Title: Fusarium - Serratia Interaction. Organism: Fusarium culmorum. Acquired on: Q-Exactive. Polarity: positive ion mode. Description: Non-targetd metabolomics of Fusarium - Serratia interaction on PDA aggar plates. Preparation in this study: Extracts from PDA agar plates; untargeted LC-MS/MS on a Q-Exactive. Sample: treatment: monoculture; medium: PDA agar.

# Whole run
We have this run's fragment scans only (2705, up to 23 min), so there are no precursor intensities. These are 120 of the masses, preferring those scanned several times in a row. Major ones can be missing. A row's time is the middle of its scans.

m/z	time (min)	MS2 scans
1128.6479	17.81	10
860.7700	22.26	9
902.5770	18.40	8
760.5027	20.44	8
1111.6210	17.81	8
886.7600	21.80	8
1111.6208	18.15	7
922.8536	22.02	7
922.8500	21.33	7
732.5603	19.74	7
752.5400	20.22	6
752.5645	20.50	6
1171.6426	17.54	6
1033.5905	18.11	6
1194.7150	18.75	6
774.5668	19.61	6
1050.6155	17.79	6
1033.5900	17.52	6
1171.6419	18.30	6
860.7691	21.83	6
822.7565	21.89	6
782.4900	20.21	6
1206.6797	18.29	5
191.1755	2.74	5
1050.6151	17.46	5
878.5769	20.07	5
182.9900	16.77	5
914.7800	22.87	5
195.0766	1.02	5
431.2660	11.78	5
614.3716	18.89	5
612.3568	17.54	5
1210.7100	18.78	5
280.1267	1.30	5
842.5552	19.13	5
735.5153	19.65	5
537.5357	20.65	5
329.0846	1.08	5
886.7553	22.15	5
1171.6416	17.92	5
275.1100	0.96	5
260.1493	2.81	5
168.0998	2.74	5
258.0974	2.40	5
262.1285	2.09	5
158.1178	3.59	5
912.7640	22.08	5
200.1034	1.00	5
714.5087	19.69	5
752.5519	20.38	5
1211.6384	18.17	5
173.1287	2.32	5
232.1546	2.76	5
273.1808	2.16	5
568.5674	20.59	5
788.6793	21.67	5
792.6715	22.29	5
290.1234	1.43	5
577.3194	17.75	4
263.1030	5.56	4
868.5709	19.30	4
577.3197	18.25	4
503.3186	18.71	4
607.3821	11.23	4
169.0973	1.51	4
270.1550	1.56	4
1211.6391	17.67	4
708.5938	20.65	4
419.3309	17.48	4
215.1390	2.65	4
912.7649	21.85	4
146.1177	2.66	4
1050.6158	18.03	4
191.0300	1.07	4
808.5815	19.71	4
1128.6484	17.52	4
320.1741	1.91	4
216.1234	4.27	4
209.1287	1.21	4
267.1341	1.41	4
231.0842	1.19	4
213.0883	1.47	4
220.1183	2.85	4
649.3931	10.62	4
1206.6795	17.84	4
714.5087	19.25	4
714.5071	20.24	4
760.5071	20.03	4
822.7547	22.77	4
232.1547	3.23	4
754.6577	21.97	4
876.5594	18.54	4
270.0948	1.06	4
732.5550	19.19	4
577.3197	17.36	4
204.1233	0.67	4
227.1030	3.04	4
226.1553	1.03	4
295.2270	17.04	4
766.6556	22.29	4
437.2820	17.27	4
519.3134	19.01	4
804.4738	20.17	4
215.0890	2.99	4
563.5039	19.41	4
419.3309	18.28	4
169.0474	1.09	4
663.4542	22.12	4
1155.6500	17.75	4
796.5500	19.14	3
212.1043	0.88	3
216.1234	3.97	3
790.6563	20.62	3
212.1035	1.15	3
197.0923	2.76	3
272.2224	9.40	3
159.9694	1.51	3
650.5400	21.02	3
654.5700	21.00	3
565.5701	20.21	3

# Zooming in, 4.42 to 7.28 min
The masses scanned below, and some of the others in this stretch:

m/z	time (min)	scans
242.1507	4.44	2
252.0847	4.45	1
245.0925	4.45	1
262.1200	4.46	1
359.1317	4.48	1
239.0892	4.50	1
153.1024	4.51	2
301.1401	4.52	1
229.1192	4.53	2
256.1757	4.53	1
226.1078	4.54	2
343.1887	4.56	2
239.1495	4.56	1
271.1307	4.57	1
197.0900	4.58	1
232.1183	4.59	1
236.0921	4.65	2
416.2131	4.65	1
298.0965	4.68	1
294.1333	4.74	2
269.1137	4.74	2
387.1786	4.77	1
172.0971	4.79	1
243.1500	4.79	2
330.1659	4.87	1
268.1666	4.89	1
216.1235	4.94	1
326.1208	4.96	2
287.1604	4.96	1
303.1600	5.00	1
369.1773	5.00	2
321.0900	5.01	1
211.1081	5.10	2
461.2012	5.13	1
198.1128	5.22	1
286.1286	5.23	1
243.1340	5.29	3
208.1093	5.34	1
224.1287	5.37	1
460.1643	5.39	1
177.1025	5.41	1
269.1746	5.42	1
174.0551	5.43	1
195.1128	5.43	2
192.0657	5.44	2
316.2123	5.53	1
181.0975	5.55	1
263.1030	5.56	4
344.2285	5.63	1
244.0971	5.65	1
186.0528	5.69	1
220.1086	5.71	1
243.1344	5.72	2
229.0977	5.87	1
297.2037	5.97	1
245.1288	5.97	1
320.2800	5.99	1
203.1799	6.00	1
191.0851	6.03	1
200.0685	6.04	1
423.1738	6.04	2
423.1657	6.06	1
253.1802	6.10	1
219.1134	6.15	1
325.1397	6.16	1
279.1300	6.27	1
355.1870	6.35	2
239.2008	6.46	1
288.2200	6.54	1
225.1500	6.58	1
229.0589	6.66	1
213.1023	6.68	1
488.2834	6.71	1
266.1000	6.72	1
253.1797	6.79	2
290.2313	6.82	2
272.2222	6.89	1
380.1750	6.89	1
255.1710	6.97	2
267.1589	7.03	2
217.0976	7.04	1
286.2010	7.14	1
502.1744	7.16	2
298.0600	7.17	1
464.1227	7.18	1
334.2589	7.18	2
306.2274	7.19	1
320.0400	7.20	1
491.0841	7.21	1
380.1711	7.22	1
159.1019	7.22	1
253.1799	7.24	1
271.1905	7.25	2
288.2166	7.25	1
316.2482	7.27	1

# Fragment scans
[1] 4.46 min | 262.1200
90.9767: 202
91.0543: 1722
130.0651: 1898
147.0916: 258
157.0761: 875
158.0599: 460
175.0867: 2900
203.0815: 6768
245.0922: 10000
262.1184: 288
Composition C13H16N3O3+; not identified further. Estimated probability 1.00.
Peak assignments:
  91.0543 C7H7+
  130.0651 C9H8N+
  157.0761 C10H9N2+
  158.0599 C10H8NO+
  175.0867 C10H11N2O+ (loss of C3H5NO2)
  203.0815 C11H11N2O2+ (loss of C2H5NO)
  245.0922 C13H13N2O3+ (loss of NH3)
  262.1184 C13H16N3O3+ (precursor)

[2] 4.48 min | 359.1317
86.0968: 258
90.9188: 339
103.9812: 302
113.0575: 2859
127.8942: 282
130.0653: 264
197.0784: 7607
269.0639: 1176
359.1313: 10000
Tentative composition C14H24NaO9+. Estimated probability 0.65.
Peak assignments:
  113.0575 C4H10NaO2+
  197.0784 C8H14NaO4+
  269.0639 C10H14NaO7+ (loss of C4H10O2)
  359.1313 C14H24NaO9+ (precursor)

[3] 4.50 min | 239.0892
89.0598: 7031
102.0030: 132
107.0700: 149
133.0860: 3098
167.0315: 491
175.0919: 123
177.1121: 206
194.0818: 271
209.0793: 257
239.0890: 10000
Composition C10H16NaO5+; not identified further. Another ion of the same compound would help confirm this. Estimated probability 0.98.
Peak assignments:
  89.0598 C4H9O2+
  133.0860 C6H13O3+
  167.0315 C6H8NaO4+ (loss of C4H8O)
  239.0890 C10H16NaO5+ (precursor)

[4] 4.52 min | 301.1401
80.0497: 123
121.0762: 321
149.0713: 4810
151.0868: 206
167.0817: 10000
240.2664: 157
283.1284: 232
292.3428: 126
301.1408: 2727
Tentative composition C13H21N2O6+. Estimated probability 0.70.
Peak assignments:
  149.0713 C8H9N2O+
  167.0817 C8H11N2O2+
  301.1408 C13H21N2O6+ (precursor)

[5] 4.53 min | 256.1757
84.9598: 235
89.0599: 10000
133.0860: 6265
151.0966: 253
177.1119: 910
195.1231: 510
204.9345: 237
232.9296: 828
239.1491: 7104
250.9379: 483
Best structure, with high confidence: pentaethylene glycol, OCCOCCOCCOCCOCCO (C10H22O6, [M+NH4]+). Estimated probability 0.91. Likely class: Organooxygen compounds.
Peak assignments:
  89.0599 C4H9O2+ (*CCOCCO)
  133.0860 C6H13O3+ (*CCOCCOCCO)
  177.1119 C8H17O4+ (*CCOCCOCCOCCO)
  195.1231 C8H19O5+ (*OCCOCCOCCOCCO)
  239.1491 C10H23O6+ (loss of NH3)
Structure candidates for C10H22O6 [M+NH4]+, most likely first:
  pentaethylene glycol, OCCOCCOCCOCCOCCO 0.91
  something else 0.09

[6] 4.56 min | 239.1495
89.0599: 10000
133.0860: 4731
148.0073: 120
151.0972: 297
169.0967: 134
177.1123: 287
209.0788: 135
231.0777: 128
Elutes with scan 5, and together they fit one molecule, C10H22O6, as [M+NH4]+ there and [M+H]+ here. The ion is then C10H23O6+.
Peak assignments:
  89.0599 C4H9O2+
  133.0860 C6H13O3+

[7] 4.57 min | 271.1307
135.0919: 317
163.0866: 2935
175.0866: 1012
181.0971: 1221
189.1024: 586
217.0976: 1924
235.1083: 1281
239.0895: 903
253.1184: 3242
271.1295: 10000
Likely formula C12H18N2O5 ([M+H]+, ion C12H19N2O5+). Estimated probability 0.95.
Peak assignments:
  135.0919 C8H11N2+
  163.0866 C9H11N2O+
  175.0866 C10H11N2O+
  181.0971 C9H13N2O2+ (loss of C3H6O3)
  189.1024 C11H13N2O+
  217.0976 C12H13N2O2+ (loss of 3 H2O)
  235.1083 C12H15N2O3+ (loss of 2 H2O)
  253.1184 C12H17N2O4+ (loss of H2O)
  271.1295 C12H19N2O5+ (precursor)
Structure candidates for C12H18N2O5 [M+H]+, most likely first:
  OCC(O)C=Cc1cnc(CC(O)C(O)CO)cn1 0.10
  something else 0.90

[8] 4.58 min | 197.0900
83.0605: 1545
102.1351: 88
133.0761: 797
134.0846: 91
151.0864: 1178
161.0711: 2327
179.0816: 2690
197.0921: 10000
Likely formula C9H12N2O3 ([M+H]+, ion C9H13N2O3+). Estimated probability 0.84.
Peak assignments:
  83.0605 C4H7N2+
  133.0761 C8H9N2+ (loss of CH2O2 + H2O)
  151.0864 C8H11N2O+ (loss of CH2O2)
  161.0711 C9H9N2O+ (loss of 2 H2O)
  179.0816 C9H11N2O2+ (loss of H2O)
  197.0921 C9H13N2O3+ (precursor)

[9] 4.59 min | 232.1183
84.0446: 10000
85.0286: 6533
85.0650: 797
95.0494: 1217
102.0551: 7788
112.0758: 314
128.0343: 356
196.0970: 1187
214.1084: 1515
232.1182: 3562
Level 3: related to the [M+H]+ ion of Hopantenic acid, CC(C)(CO)C(O)C(=O)NCCCC(=O)O, with -H2 (-2.0157 Da). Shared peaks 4, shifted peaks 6. So [M+H]+ of C10H17NO5. Most simply two fewer hydrogens (one more ring or double bond), position undetermined. Treat the relationship as a lead only.
Peak assignments:
  84.0446 C4H6NO+
  85.0286 C4H5O2+
  85.0650 C5H9O+
  95.0494 C6H7O+
  102.0551 C4H8NO2+
  112.0758 C6H10NO+
  128.0343 C5H6NO3+
  196.0970 C10H14NO3+ (loss of 2 H2O)
  214.1084 C10H16NO4+ (loss of H2O)
  232.1182 C10H18NO5+ (precursor)

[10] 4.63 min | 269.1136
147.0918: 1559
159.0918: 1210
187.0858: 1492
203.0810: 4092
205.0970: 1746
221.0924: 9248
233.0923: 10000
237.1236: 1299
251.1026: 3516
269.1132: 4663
Likely formula C12H16N2O5 ([M+H]+, ion C12H17N2O5+). Estimated probability 0.83.
Peak assignments:
  147.0918 C9H11N2+
  159.0918 C10H11N2+
  187.0858 C11H11N2O+
  203.0810 C11H11N2O2+
  205.0970 C11H13N2O2+ (loss of CH2O2 + H2O)
  221.0924 C11H13N2O3+ (loss of CH4O2)
  233.0923 C12H13N2O3+ (loss of 2 H2O)
  251.1026 C12H15N2O4+ (loss of H2O)
  269.1132 C12H17N2O5+ (precursor)

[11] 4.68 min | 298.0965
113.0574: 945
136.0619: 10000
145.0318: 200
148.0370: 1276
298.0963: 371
Tentatively 5'-methylthioadenosine, CSCC1OC(n2cnc3c(N)ncnc32)C(O)C1O or a related isomer (C11H15N5O3S, [M+H]+). Estimated probability 0.52.
Peak assignments:
  136.0619 C5H6N5+
  298.0963 C11H16N5O3S+ (precursor)
Structure candidates for C11H15N5O3S [M+H]+, most likely first:
  5'-methylthioadenosine, CSCC1OC(n2cnc3c(N)ncnc32)C(O)C1O 0.34
  something else 0.66

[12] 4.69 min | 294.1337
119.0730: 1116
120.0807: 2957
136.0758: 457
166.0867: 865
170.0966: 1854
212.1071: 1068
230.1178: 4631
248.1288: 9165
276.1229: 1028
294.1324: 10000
Likely formula C15H19NO5 ([M+H]+, ion C15H20NO5+). Estimated probability 0.95.
Peak assignments:
  119.0730 C8H9N+•
  120.0807 C8H10N+
  136.0758 C8H10NO+
  166.0867 C9H12NO2+
  170.0966 C12H12N+
  212.1071 C14H14NO+
  230.1178 C14H16NO2+ (loss of CH2O2 + H2O)
  248.1288 C14H18NO3+ (loss of CH2O2)
  276.1229 C15H18NO4+ (loss of H2O)
  294.1324 C15H20NO5+ (precursor)

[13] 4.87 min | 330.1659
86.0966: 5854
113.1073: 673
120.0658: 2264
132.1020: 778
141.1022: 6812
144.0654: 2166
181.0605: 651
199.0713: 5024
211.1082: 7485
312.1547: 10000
Likely formula C14H23N3O6 ([M+H]+, ion C14H24N3O6+). Estimated probability 0.96. Likely class: Carboxylic acids and derivatives.
Peak assignments:
  86.0966 C5H12N+
  113.1073 C6H13N2+
  120.0658 C4H10NO3+
  132.1020 C6H14NO2+
  141.1022 C7H13N2O+
  144.0654 C6H10NO3+
  181.0605 C8H9N2O3+
  199.0713 C8H11N2O4+
  211.1082 C10H15N2O3+
  312.1547 C14H22N3O5+ (loss of H2O)
Structure candidates for C14H23N3O6 [M+H]+, most likely first:
  CC(C)CC1NC(=O)C(CC(=O)NC(C(=O)O)C(C)O)NC1=O (in silico) 0.13
  something else 0.87

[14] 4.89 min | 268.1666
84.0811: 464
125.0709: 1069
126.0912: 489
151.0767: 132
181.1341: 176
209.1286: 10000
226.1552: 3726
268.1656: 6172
Likely formula C13H21N3O3 ([M+H]+, ion C13H22N3O3+). Estimated probability 0.95. Likely class: Carboxylic acids and derivatives.
Peak assignments:
  84.0811 C5H10N+
  125.0709 C6H9N2O+
  126.0912 C7H12NO+
  209.1286 C11H17N2O2+ (loss of C2H5NO)
  226.1552 C11H20N3O2+ (loss of C2H2O)
  268.1656 C13H22N3O3+ (precursor)
Structure candidates for C13H21N3O3 [M+H]+, most likely first:
  CC(=O)NCCCCC1NC(=O)C2CCCN2C1=O (in silico) 0.21
  something else 0.79

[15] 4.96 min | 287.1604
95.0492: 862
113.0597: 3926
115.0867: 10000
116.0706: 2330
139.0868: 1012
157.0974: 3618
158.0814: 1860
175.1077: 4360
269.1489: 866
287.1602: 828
Likely formula C13H22N2O5 ([M+H]+, ion C13H23N2O5+). Estimated probability 0.99. Likely class: Carboxylic acids and derivatives.
Peak assignments:
  95.0492 C6H7O+
  113.0597 C6H9O2+
  115.0867 C5H11N2O+
  116.0706 C5H10NO2+
  139.0868 C7H11N2O+
  157.0974 C7H13N2O2+
  158.0814 C7H12NO3+
  175.1077 C7H15N2O3+
  269.1489 C13H21N2O4+ (loss of H2O)
  287.1602 C13H23N2O5+ (precursor)
Structure candidates for C13H22N2O5 [M+H]+, most likely first:
  CC(=O)NC(CCCNC(=O)C=C(C)CCO)C(=O)O (in silico) 0.16
  CC(=O)CCCC(=O)NCCCC(NC(C)=O)C(=O)O (in silico) 0.03
  something else 0.81

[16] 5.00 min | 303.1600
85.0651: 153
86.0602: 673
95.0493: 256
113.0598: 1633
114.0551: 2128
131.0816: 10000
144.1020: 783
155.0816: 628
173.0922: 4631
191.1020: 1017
By mass alone: 155.0816 C7H11N2O2+, 144.1020 C7H14NO2+, 131.0816 C5H11N2O2+, 114.0551 C5H8NO2+, 113.0598 C6H9O2+, 86.0602 C4H8NO+.

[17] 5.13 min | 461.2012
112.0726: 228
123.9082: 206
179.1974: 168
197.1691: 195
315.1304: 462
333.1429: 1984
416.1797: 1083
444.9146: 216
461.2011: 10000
Composition C20H30N4NaO7+; not identified further. Estimated probability 0.93.
Peak assignments:
  112.0726 C4H11NNaO+
  333.1429 C15H22N2NaO5+
  416.1797 C19H27N3NaO6+ (loss of CH3NO)
  461.2011 C20H30N4NaO7+ (precursor)

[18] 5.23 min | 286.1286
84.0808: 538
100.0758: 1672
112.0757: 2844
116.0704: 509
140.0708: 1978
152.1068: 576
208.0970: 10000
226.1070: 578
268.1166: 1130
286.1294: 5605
Composition C13H20NO6+; not identified further. Estimated probability 0.99.
Peak assignments:
  84.0808 C5H10N+
  100.0758 C5H10NO+
  112.0757 C6H10NO+
  116.0704 C5H10NO2+
  140.0708 C7H10NO2+
  152.1068 C9H14NO+
  208.0970 C11H14NO3+ (loss of C2H6O3)
  226.1070 C11H16NO4+ (loss of C2H4O2)
  286.1294 C13H20NO6+ (precursor)

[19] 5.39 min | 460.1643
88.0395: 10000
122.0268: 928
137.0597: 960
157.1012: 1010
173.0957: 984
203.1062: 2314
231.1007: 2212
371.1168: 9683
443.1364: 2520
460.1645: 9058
Mass differences fit NH3 to 443.1364. Ranked ion formulas (unconfirmed): C20H30NO9S+, score 0.86. If C20H30NO9S+: assigned product ions: 443.1364 C20H27O9S+, 371.1168 C17H23O7S+, 231.1007 C14H15O3+, 203.1062 C13H15O2+, 173.0957 C12H13O+, 157.1012 C12H13+, 137.0597 C8H9O2+.

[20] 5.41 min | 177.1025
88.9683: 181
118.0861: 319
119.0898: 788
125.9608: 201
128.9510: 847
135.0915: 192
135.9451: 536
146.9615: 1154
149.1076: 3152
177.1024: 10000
Composition C10H13N2O+; not identified further.

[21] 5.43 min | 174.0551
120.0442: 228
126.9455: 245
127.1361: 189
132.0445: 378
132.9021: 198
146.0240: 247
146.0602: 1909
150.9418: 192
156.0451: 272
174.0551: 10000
Composition C10H8NO2+; not identified further. Estimated probability 1.00.
Peak assignments:
  120.0442 C7H6NO+ (loss of C3H2O)
  132.0445 C8H6NO+ (loss of C2H2O)
  146.0602 C9H8NO+ (loss of CO)
  156.0451 C10H6NO+ (loss of H2O)
  174.0551 C10H8NO2+ (precursor)

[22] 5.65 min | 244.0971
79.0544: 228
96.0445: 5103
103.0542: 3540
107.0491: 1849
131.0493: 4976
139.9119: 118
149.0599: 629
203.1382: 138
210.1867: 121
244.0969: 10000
Composition C14H14NO3+; not identified further. Estimated probability 0.94.
Peak assignments:
  79.0544 C6H7+
  96.0445 C5H6NO+
  103.0542 C8H7+
  107.0491 C7H7O+
  131.0493 C9H7O+
  149.0599 C9H9O2+ (loss of C5H5NO)
  244.0969 C14H14NO3+ (precursor)

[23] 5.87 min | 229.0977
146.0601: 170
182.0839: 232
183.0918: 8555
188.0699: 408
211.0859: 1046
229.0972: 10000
Likely formula C13H12N2O2 ([M+H]+, ion C13H13N2O2+). Estimated probability 0.98.
Peak assignments:
  183.0918 C12H11N2+ (loss of CH2O2)
  188.0699 C11H10NO2+ (loss of C2H3N)
  211.0859 C13H11N2O+ (loss of H2O)
  229.0972 C13H13N2O2+ (precursor)
Structure candidates for C13H12N2O2 [M+H]+, most likely first:
  1,4,5,10-tetrahydrophenazine-1-carboxylic acid, O=C(O)C1C=CCC2=C1Nc1ccccc1N2 0.20
  2-(4,9-dihydro-3H-pyrido[3,4-b]indol-1-yl)acetic acid, O=C(O)CC1=NCCc2c1[nH]c1ccccc21 0.04
  CC1=NC(C(=O)O)Cc2c1[nH]c1ccccc21 0.03
  something else 0.73

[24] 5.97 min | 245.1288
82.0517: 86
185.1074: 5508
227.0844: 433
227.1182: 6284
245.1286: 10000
Likely formula C14H16N2O2 ([M+H]+, ion C14H17N2O2+). Estimated probability 0.99.
Peak assignments:
  185.1074 C12H13N2+ (loss of C2H4O2)
  227.1182 C14H15N2O+ (loss of H2O)
  245.1286 C14H17N2O2+ (precursor)
Structure candidates for C14H16N2O2 [M+H]+, most likely first:
  3-[2-(2-phenylethyl)-1H-imidazol-5-yl]propanoic acid, O=C(O)CCc1cnc(CCc2ccccc2)[nH]1 0.05
  3-(4-benzyl-5-methyl-1H-imidazol-2-yl)propanoic acid, Cc1[nH]c(CCC(=O)O)nc1Cc1ccccc1 0.05
  something else 0.90

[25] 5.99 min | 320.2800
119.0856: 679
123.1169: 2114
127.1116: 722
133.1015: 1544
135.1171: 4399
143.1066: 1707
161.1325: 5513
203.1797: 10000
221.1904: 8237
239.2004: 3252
Tentative composition C17H38NO4+. Estimated probability 0.80.
Peak assignments:
  119.0856 C9H11+
  123.1169 C9H15+
  127.1116 C8H15O+
  133.1015 C10H13+
  135.1171 C10H15+
  143.1066 C8H15O2+
  161.1325 C12H17+
  203.1797 C15H23+
  221.1904 C15H25O+
  239.2004 C15H27O2+

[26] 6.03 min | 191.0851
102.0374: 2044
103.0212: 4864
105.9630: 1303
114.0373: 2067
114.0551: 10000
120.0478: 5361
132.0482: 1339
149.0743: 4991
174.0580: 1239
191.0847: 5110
Composition C7H15N2O2S+; not identified further. Estimated probability 1.00.
Peak assignments:
  102.0374 C4H8NS+ (loss of C3H7NO2)
  103.0212 C4H7OS+ (loss of C3H8N2O)
  114.0373 C5H8NS+ (loss of C2H7NO2)
  114.0551 C5H8NO2+ (loss of C2H7NS)
  120.0478 C4H10NOS+ (loss of C3H5NO)
  132.0482 C5H10NOS+ (loss of C2H5NO)
  149.0743 C5H13N2OS+ (loss of C2H2O)
  174.0580 C7H12NO2S+ (loss of NH3)
  191.0847 C7H15N2O2S+ (precursor)

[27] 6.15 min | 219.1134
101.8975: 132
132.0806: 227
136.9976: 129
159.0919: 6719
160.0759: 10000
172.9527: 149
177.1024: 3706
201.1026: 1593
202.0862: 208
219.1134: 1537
Likely formula C12H14N2O2 ([M+H]+, ion C12H15N2O2+). Estimated probability 1.00.
Peak assignments:
  159.0919 C10H11N2+ (loss of C2H4O2)
  160.0759 C10H10NO+ (loss of C2H5NO)
  177.1024 C10H13N2O+ (loss of C2H2O)
  201.1026 C12H13N2O+ (loss of H2O)
  219.1134 C12H15N2O2+ (precursor)
Structure candidates for C12H14N2O2 [M+H]+, most likely first:
  N-Acetylserotonin, CC(=O)NCCc1c[nH]c2ccc(O)cc12 0.11
  3a-acetoxyl-1,2,3,3a,8,8a-hexahydropyrrolo-[2,3-b]indol, CC(=O)OC12CCNC1Nc1ccccc12 0.03
  something else 0.86

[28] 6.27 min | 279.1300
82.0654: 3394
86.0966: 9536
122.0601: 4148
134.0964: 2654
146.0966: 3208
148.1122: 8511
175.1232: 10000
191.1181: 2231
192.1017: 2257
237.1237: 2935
By mass alone: 148.1122 C10H14N+, 134.0964 C9H12N+, 122.0601 C7H8NO+, 86.0966 C5H12N+, 82.0654 C5H8N+.

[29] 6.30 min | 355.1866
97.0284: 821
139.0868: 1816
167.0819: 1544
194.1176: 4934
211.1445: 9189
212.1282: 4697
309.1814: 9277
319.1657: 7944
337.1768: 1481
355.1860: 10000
Likely formula C17H26N2O6 ([M+H]+, ion C17H27N2O6+). Estimated probability 0.84.
Peak assignments:
  97.0284 C5H5O2+
  139.0868 C7H11N2O+
  167.0819 C8H11N2O2+
  194.1176 C11H16NO2+
  211.1445 C11H19N2O2+
  212.1282 C11H18NO3+
  309.1814 C16H25N2O4+ (loss of CH2O2)
  319.1657 C17H23N2O4+ (loss of 2 H2O)
  337.1768 C17H25N2O5+ (loss of H2O)
  355.1860 C17H27N2O6+ (precursor)
Structure candidates for C17H26N2O6 [M+H]+, most likely first:
  CC(C)CC1C(=O)N2CCCC2C2(O)OC(C(=O)O)(C(C)C)C(=O)N12 0.27
  something else 0.73

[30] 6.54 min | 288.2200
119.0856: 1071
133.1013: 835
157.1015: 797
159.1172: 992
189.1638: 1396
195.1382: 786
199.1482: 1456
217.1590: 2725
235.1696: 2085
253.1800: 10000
Unknown.

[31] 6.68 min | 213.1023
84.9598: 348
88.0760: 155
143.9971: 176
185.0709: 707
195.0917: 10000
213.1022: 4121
Likely formula C13H12N2O ([M+H]+, ion C13H13N2O+). Estimated probability 0.98.
Peak assignments:
  185.0709 C11H9N2O+ (loss of C2H4)
  195.0917 C13H11N2+ (loss of H2O)
  213.1022 C13H13N2O+ (precursor)
Structure candidates for C13H12N2O [M+H]+, most likely first:
  Cordysinin C, CC(O)c1nccc2c1[nH]c1ccccc12 0.14
  2-(9H-beta-Carbolin-1-yl)ethanol, OCCc1nccc2c1[nH]c1ccccc12 0.06
  1-(1H-perimidin-2-yl)ethanol, CC(O)C1=Nc2cccc3cccc(c23)N1 0.04
  1-(9H-pyrido[3,4-b]indol-3-yl)ethanol, CC(O)c1cc2c(cn1)[nH]c1ccccc12 0.03
  something else 0.73

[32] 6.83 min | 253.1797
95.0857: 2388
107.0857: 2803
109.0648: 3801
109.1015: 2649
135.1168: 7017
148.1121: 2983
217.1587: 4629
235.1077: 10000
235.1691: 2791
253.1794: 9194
Likely formula C15H24O3 ([M+H]+, ion C15H25O3+). Estimated probability 0.90.
Peak assignments:
  95.0857 C7H11+
  107.0857 C8H11+
  109.0648 C7H9O+
  109.1015 C8H13+
  135.1168 C10H15+
  217.1587 C15H21O+ (loss of 2 H2O)
  235.1691 C15H23O2+ (loss of H2O)
  253.1794 C15H25O3+ (precursor)

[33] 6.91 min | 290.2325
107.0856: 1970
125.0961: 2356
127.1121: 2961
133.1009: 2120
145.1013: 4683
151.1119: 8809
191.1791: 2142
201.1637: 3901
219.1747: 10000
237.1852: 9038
Likely formula C15H28O4 ([M+NH4]+, ion C15H32NO4+). Estimated probability 0.95.
Peak assignments:
  107.0856 C8H11+
  125.0961 C8H13O+
  127.1121 C8H15O+
  133.1009 C10H13+
  145.1013 C11H13+
  151.1119 C10H15O+
  191.1791 C14H23+
  201.1637 C15H21+
  219.1747 C15H23O+
  237.1852 C15H25O2+ (loss of 2 H2O + NH3)

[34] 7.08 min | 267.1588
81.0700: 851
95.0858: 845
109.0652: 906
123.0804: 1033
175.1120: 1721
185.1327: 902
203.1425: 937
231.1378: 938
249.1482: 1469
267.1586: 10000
Likely formula C15H22O4 ([M+H]+, ion C15H23O4+). Estimated probability 0.77.
Peak assignments:
  81.0700 C6H9+
  95.0858 C7H11+
  109.0652 C7H9O+
  123.0804 C8H11O+
  175.1120 C12H15O+ (loss of C3H8O3)
  185.1327 C14H17+
  203.1425 C14H19O+ (loss of CH2O2 + H2O)
  231.1378 C15H19O2+ (loss of 2 H2O)
  249.1482 C15H21O3+ (loss of H2O)
  267.1586 C15H23O4+ (precursor)

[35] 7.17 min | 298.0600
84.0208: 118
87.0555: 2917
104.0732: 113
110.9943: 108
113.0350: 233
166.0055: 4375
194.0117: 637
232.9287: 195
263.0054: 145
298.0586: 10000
By mass alone: 113.0350 C4H5N2O2+, 87.0555 C3H7N2O+.

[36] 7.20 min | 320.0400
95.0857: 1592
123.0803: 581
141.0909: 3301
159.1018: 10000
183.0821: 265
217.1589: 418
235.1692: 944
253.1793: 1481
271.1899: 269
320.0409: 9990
By mass alone: 95.0857 C7H11+.

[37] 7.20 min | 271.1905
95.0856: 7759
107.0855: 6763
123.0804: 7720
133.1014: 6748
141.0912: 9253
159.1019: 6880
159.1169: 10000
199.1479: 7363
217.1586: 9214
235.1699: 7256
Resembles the [M+H]+ spectrum of Verrucarol (CC1=CC2OC3CC(O)C(C)(C2(CO)CC1)C31CO1, m/z 267.1591); the precursor differs by +H4. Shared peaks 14, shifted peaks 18. That gives C15H26O4 ([M+H]+). The formula is firmer than the structure.
Peak assignments:
  95.0856 C7H11+
  107.0855 C8H11+
  123.0804 C8H11O+
  133.1014 C10H13+
  159.1169 C12H15+
  199.1479 C15H19+
  217.1586 C15H21O+ (loss of 3 H2O)
  235.1699 C15H23O2+ (loss of 2 H2O)

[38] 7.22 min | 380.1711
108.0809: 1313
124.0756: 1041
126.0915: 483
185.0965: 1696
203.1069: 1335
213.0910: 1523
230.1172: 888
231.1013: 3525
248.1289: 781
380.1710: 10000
Composition C19H26NO7+; not identified further. Estimated probability 0.99.
Peak assignments:
  108.0809 C7H10N+
  124.0756 C7H10NO+
  126.0915 C7H12NO+
  185.0965 C13H13O+
  203.1069 C13H15O2+
  213.0910 C14H13O2+
  230.1172 C14H16NO2+
  231.1013 C14H15O3+
  248.1289 C14H18NO3+
  380.1710 C19H26NO7+ (precursor)

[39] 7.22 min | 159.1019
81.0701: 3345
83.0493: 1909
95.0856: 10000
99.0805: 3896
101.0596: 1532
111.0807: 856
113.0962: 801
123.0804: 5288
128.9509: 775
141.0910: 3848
Composition C8H15O3+; not identified further. Estimated probability 1.00.
Peak assignments:
  81.0701 C6H9+ (loss of C2H6O3)
  83.0493 C5H7O+ (loss of C3H8O2)
  95.0856 C7H11+ (loss of CH2O2 + H2O)
  99.0805 C6H11O+ (loss of C2H4O2)
  101.0596 C5H9O2+ (loss of C3H6O)
  111.0807 C7H11O+ (loss of CH4O2)
  113.0962 C7H13O+ (loss of CH2O2)
  123.0804 C8H11O+ (loss of 2 H2O)
  141.0910 C8H13O2+ (loss of H2O)

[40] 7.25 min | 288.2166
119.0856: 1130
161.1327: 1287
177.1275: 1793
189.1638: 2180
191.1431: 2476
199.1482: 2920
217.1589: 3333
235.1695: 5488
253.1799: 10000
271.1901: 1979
Comes out with scan 37, and together they fit one molecule, C15H26O4, as [M+H]+ there and [M+NH4]+ here. The ion is then C15H30NO4+.
Peak assignments:
  119.0856 C9H11+
  161.1327 C12H17+
  177.1275 C12H17O+
  189.1638 C14H21+
  191.1431 C13H19O+
  199.1482 C15H19+
  217.1589 C15H21O+
  235.1695 C15H23O2+ (loss of 2 H2O + NH3)
  253.1799 C15H25O3+ (loss of H2O + NH3)
  271.1901 C15H27O4+ (loss of NH3)

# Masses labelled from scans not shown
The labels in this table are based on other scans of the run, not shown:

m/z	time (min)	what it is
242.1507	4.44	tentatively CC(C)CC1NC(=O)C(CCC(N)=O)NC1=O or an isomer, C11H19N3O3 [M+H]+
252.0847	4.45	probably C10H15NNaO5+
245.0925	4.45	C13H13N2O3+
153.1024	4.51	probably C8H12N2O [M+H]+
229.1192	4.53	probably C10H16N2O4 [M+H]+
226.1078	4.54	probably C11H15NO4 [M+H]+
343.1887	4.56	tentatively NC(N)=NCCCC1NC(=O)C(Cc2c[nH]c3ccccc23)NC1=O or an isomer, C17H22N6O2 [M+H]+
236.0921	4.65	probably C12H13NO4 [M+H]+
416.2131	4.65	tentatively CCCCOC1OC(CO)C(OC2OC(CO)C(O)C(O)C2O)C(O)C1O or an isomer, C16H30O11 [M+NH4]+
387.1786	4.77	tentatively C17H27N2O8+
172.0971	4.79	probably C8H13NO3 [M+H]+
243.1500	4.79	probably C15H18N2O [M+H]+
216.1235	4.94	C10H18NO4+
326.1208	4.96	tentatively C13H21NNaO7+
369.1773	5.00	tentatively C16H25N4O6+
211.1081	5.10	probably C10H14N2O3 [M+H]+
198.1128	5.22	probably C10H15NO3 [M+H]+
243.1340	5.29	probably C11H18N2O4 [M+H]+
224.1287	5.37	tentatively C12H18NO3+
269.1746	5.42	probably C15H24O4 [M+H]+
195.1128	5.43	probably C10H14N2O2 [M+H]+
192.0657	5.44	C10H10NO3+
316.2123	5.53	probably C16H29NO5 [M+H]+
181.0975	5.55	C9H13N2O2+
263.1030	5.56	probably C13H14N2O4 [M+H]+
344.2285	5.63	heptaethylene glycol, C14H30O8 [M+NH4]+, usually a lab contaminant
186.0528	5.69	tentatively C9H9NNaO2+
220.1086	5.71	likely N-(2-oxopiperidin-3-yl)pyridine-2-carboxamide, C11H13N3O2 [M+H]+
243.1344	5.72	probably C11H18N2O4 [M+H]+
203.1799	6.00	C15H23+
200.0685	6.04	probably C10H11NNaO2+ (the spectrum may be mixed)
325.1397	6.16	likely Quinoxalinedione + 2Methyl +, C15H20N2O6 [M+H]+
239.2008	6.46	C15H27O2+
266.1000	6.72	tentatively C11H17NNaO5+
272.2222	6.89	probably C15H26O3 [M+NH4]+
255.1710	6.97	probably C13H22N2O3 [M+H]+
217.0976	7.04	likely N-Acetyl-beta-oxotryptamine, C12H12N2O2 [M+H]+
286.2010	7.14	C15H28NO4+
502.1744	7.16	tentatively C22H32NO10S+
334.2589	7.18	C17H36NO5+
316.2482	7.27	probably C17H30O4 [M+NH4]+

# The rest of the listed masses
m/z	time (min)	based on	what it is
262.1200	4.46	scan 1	C13H16N3O3+
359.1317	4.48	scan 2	tentatively C14H24NaO9+
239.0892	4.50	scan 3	probably C10H16NaO5+
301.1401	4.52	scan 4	tentatively C13H21N2O6+
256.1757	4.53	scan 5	pentaethylene glycol, C10H22O6 [M+NH4]+, usually a lab contaminant
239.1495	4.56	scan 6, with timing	probably [M+H]+ of the molecule that gives 256.1757 (pentaethylene glycol), usually a lab contaminant
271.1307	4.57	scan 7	probably C12H18N2O5 [M+H]+
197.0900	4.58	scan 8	probably C9H12N2O3 [M+H]+
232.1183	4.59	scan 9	probably C10H17NO5 [M+H]+
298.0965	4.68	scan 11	tentatively 5'-methylthioadenosine or an isomer, C11H15N5O3S [M+H]+
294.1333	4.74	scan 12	probably C15H19NO5 [M+H]+
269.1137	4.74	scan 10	probably C12H16N2O5 [M+H]+
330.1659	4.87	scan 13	probably C14H23N3O6 [M+H]+
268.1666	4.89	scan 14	probably C13H21N3O3 [M+H]+
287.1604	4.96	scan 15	probably C13H22N2O5 [M+H]+
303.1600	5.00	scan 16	unknown
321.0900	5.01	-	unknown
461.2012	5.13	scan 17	C20H30N4NaO7+
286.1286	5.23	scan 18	C13H20NO6+
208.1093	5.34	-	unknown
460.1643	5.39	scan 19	unknown
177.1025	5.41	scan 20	probably C10H13N2O+
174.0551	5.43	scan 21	C10H8NO2+
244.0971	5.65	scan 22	C14H14NO3+
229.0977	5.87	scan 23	probably C13H12N2O2 [M+H]+
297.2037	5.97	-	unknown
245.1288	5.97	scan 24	probably C14H16N2O2 [M+H]+
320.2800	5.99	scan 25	tentatively C17H38NO4+
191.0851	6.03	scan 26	C7H15N2O2S+
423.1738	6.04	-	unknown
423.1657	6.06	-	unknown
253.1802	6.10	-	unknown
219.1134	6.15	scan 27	probably C12H14N2O2 [M+H]+
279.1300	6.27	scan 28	unknown
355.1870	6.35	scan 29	probably C17H26N2O6 [M+H]+
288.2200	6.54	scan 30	unknown
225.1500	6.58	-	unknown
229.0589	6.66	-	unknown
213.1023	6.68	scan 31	probably C13H12N2O [M+H]+
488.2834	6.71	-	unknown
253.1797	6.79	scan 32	probably C15H24O3 [M+H]+
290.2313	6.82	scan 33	probably C15H28O4 [M+NH4]+
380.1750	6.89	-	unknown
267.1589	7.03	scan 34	probably C15H22O4 [M+H]+
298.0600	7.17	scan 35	unknown
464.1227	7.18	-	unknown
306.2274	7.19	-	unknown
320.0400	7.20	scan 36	unknown
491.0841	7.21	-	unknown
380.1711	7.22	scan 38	C19H26NO7+
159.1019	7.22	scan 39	C8H15O3+
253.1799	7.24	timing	probably [M+H-H2O]+ of the molecule that gives 271.1905 (C15H26O4)
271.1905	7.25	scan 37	probably C15H26O4 [M+H]+
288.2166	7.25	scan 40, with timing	probably [M+NH4]+ of the molecule that gives 271.1905 (C15H26O4)

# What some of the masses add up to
- At 4.53 min, 2 masses probably come from one molecule, pentaethylene glycol (C10H22O6), usually a lab contaminant: 256.1757 [M+NH4]+ and 239.1495 [M+H]+.
- At 7.25 min, 3 masses probably come from one molecule, C15H26O4: 271.1905 [M+H]+, 288.2166 [M+NH4]+ and 253.1799 [M+H-H2O]+.